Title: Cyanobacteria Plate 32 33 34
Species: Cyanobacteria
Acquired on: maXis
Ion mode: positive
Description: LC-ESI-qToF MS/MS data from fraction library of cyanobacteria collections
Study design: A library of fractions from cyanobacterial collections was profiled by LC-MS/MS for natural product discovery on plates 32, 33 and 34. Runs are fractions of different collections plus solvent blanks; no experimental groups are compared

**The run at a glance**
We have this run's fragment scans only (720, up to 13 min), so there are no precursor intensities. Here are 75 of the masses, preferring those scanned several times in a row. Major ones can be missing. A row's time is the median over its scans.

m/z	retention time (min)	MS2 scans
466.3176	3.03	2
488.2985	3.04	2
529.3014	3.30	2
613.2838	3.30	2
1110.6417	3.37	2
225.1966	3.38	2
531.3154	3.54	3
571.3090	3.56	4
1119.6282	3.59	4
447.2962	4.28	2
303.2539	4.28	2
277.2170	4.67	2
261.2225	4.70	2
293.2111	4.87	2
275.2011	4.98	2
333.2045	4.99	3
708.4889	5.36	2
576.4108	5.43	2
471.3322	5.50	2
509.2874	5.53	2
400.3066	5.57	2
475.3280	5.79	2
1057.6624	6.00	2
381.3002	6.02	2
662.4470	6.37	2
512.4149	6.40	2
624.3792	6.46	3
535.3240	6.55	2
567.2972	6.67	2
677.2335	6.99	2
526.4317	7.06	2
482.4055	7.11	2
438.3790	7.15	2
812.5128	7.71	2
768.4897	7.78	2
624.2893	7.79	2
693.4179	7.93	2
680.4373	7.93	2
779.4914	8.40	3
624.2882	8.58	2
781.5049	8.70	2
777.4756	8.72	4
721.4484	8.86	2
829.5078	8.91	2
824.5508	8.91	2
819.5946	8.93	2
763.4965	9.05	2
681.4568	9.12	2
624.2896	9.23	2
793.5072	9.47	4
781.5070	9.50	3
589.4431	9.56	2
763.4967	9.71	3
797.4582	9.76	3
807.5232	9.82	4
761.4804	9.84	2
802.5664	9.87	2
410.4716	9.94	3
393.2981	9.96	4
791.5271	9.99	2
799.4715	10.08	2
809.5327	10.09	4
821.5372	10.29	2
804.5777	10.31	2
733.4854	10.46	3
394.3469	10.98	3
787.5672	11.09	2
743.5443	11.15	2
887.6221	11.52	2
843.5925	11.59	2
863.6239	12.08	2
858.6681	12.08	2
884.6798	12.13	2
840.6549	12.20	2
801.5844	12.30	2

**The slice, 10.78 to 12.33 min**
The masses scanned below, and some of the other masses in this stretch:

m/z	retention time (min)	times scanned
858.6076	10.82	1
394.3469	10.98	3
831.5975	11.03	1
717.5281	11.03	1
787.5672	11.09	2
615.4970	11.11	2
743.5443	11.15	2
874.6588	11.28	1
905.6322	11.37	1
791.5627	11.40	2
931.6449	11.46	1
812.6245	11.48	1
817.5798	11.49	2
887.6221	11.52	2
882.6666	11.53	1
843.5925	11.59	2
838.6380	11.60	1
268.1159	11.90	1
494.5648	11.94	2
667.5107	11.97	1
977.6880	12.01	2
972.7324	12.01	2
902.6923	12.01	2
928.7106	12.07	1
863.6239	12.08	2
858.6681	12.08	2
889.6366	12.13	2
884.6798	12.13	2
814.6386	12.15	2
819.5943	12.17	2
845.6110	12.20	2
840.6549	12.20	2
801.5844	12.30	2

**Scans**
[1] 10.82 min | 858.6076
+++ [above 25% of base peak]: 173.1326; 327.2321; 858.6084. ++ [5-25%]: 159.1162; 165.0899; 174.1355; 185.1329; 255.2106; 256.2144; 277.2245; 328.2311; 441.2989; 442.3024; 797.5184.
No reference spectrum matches. No confident formula. By mass alone: 173.1326 C13H17+, 159.1162 C12H15+.

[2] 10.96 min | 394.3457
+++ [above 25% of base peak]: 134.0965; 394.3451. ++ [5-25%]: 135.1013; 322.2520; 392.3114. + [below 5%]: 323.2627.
[M+H]+ of C28H43N; best candidate, uncertain: DODPA, CC(C)(C)CC(C)(C)c1ccc(Nc2ccc(C(C)(C)CC(C)(C)C)cc2)cc1. Confidence 0.70.
Structure candidates for C28H43N [M+H]+, most likely first: DODPA, CC(C)(C)CC(C)(C)c1ccc(Nc2ccc(C(C)(C)CC(C)(C)C)cc2)cc1 0.70 | CCCCCC(C)(C)c1ccc(Nc2ccc(C(C)(C)CCCCC)cc2)cc1 0.12 | CCC(C)(C)C(C)(C)c1ccc(Nc2ccc(C(C)(C)C(C)(C)CC)cc2)cc1 0.04 | not listed 0.14
Annotated peaks: 394.3451 C28H44N+ precursor | 323.2627 C23H33N+• | 322.2520 C23H32N+ loss of C5H12 | 134.0965 C9H12N+

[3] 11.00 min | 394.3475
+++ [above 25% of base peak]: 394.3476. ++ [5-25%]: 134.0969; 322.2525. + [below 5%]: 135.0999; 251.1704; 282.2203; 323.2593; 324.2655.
Likely DODPA, CC(C)(C)CC(C)(C)c1ccc(Nc2ccc(C(C)(C)CC(C)(C)C)cc2)cc1 (C28H43N, [M+H]+). Confidence 0.70.
Structure candidates for C28H43N [M+H]+, most likely first: DODPA, CC(C)(C)CC(C)(C)c1ccc(Nc2ccc(C(C)(C)CC(C)(C)C)cc2)cc1 0.70 | CCCCCC(C)(C)c1ccc(Nc2ccc(C(C)(C)CCCCC)cc2)cc1 0.12 | CCC(C)(C)C(C)(C)c1ccc(Nc2ccc(C(C)(C)C(C)(C)CC)cc2)cc1 0.04 | not listed 0.14
Annotated peaks: 394.3476 C28H44N+ precursor | 323.2593 C23H33N+• | 322.2525 C23H32N+ (*C(C)(C)c1ccc(Nc2ccc(C(C)(C)CC(C)(C)C)cc2)cc1) | 282.2203 C20H28N+ (*c1ccc(Nc2ccc(C(C)(C)CC(C)(C)C)cc2)cc1) | 134.0969 C9H12N+

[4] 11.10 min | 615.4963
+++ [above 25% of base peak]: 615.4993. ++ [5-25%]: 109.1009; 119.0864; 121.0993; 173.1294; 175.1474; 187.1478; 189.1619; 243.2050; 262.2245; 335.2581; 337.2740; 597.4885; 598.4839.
Tentative composition C39H67O5+.
Annotated peaks: 615.4993 C39H67O5+ precursor | 597.4885 C39H65O4+ loss of H2O | 337.2740 C21H37O3+ | 335.2581 C21H35O3+ | 187.1478 C14H19+ | 175.1474 C13H19+ | 119.0864 C9H11+ | 109.1009 C8H13+

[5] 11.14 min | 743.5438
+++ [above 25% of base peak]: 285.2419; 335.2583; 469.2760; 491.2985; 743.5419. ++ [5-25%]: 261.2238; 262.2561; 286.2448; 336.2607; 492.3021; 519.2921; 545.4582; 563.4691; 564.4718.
Tentative composition C43H76NaO8+. Another ion of the same compound would help confirm this. Confidence 0.74.
Annotated peaks: 743.5419 C43H76NaO8+ precursor | 563.4691 C35H63O5+ loss of C8H13NaO3 | 545.4582 C35H61O4+ loss of C8H15NaO4 | 519.2921 C27H44NaO8+ | 469.2760 C23H42NaO8+ | 335.2583 C21H35O3+ | 285.2419 C17H33O3+

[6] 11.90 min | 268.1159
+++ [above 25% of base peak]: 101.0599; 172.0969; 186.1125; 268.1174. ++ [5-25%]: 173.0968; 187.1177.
Ion C11H19NNaO5+, likely [M+Na]+ of C11H19NO5; structure open. Confidence 0.96. Class: Carboxylic acids and derivatives.
Structure candidates for C11H19NO5 [M+Na]+, most likely first: CCC(=O)OCCN(CCOC(C)=O)C(C)=O (in silico) 0.11 | 2-[formyl(2-propanoyloxyethyl)amino]ethyl propanoate, CCC(=O)OCCN(C=O)CCOC(=O)CC 0.09 | not listed 0.80
Annotated peaks: 268.1174 C11H19NNaO5+ precursor | 186.1125 C9H16NO3+ loss of C2H3NaO2 | 172.0969 C8H14NO3+ loss of C3H5NaO2 | 101.0599 C5H9O2+ loss of C6H10NNaO3

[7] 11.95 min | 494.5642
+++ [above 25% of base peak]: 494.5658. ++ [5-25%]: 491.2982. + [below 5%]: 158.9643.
Tentative composition C34H72N+.

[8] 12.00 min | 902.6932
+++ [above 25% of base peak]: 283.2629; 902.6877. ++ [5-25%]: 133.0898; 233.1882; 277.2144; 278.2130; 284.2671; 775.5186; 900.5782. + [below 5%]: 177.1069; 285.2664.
Tentatively CCCCCCCCCCCCCCCC(=O)OCCOCCOCCOCCOCCOCCOCCOCCOCCOCCOc1ccc(CCCCCCCC)cc1 or a related isomer (C50H92O12, [M+NH4]+). Confidence 0.67.
Annotated peaks: 902.6877 C50H96NO12+ precursor | 283.2629 C18H35O2+ | 278.2130 C17H28NO2+ | 277.2144 C18H29O2+

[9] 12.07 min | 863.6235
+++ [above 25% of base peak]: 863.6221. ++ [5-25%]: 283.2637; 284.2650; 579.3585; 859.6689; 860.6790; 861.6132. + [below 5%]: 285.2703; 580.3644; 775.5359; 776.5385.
Ion formula C48H88NaO11+; adduct and structure open. Another ion of the same compound would help confirm this.

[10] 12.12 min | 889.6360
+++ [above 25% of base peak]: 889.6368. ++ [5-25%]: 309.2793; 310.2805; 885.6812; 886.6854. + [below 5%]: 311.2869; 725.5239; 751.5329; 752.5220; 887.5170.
Tentative composition C50H90NaO11+. Another ion of the same compound would help confirm this.

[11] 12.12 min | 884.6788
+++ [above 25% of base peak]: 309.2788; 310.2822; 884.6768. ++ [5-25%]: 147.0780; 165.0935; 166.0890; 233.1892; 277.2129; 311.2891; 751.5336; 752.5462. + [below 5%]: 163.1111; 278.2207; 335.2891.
Ion C50H94NO11+, likely [M+NH4]+ of C50H90O11; structure open. Confidence 0.79.
Structure candidates for C50H90O11 [M+NH4]+, most likely first: CCCCCCCCC=CCCCCCCCC(=O)OCCOCCOCCOCCOCCOCCOCCOCCOCCOc1ccc(CCCCCCCC)cc1 (in silico) 0.20 | not listed 0.80
Annotated peaks: 884.6768 C50H94NO11+ precursor | 309.2788 C20H37O2+ | 233.1892 C16H25O+ | 163.1111 C11H15O+

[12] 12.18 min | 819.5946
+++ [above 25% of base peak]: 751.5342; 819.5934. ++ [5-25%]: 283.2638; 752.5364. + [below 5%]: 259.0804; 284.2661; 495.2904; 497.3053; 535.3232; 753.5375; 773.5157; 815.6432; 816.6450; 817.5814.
Ion formula C46H84NaO10+; adduct and structure open. Another ion of the same compound would help confirm this.

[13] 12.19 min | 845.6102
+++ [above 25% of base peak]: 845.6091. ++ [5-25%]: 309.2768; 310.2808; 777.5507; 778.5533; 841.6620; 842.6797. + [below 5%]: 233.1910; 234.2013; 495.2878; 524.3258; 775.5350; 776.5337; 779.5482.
Tentative composition C48H86NaO10+. Another ion of the same compound would help confirm this.

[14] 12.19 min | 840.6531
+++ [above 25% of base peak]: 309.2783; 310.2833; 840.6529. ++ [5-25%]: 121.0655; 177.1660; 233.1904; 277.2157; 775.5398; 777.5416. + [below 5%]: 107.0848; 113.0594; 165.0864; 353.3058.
Ion C48H90NO10+, likely [M+NH4]+ of C48H86O10; structure open. Confidence 0.74.
Structure candidates for C48H86O10 [M+NH4]+, most likely first: CCCCCCCCC=CCCCCCCCC(=O)OCCOCCOCCOCCOCCOCCOCCOCCOc1ccc(CCCCCCCC)cc1 (in silico) 0.22 | not listed 0.78
Annotated peaks: 840.6529 C48H90NO10+ precursor | 353.3058 C22H41O3+ | 309.2783 C20H37O2+ | 277.2157 C18H29O2+ | 233.1904 C16H25O+ | 121.0655 C8H9O+ | 113.0594 C6H9O2+ | 107.0848 C8H11+

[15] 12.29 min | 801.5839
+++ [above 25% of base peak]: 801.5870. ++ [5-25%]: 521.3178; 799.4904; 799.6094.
Tentative composition C46H82NaO9+. Another ion of the same compound would help confirm this.

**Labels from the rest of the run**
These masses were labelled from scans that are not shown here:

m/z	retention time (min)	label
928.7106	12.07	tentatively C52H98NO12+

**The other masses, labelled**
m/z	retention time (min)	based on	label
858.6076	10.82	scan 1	unlabelled
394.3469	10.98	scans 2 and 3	likely DODPA, C28H43N [M+H]+, usually a lab contaminant
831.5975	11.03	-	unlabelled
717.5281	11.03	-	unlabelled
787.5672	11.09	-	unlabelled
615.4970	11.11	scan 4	tentatively C39H67O5+
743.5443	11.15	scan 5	tentatively C43H76NaO8+
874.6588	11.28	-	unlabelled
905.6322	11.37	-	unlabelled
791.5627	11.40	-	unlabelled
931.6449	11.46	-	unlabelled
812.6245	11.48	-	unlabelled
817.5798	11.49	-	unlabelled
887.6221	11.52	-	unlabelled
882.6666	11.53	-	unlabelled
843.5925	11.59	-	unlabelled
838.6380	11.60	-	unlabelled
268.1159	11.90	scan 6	probably C11H19NO5 [M+Na]+
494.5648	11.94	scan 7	tentatively C34H72N+
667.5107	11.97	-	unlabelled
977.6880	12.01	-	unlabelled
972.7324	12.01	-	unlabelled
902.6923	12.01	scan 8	tentatively CCCCCCCCCCCCCCCC(=O)OCCOCCOCCOCCOCCOCCOCCOCCOCCOCCOc1ccc(CCCCCCCC)cc1 or an isomer, C50H92O12 [M+NH4]+, usually a lab contaminant
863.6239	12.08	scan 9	probably C48H88NaO11+
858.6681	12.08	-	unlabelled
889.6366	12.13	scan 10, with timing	probably [M+Na]+ of the molecule that gives 884.6798 (C50H90O11)
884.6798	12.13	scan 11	probably C50H90O11 [M+NH4]+
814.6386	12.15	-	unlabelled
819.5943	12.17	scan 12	probably C46H84NaO10+
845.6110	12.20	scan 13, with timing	probably [M+Na]+ of the molecule that gives 840.6549 (C48H86O10)
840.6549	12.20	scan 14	probably C48H86O10 [M+NH4]+
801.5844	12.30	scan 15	tentatively C46H82NaO9+

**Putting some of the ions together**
- At 12.13 min, 2 masses probably come from one molecule, C50H90O11: 884.6798 [M+NH4]+ and 889.6366 [M+Na]+.
- At 12.20 min, 2 masses probably come from one molecule, C48H86O10: 840.6549 [M+NH4]+ and 845.6110 [M+Na]+.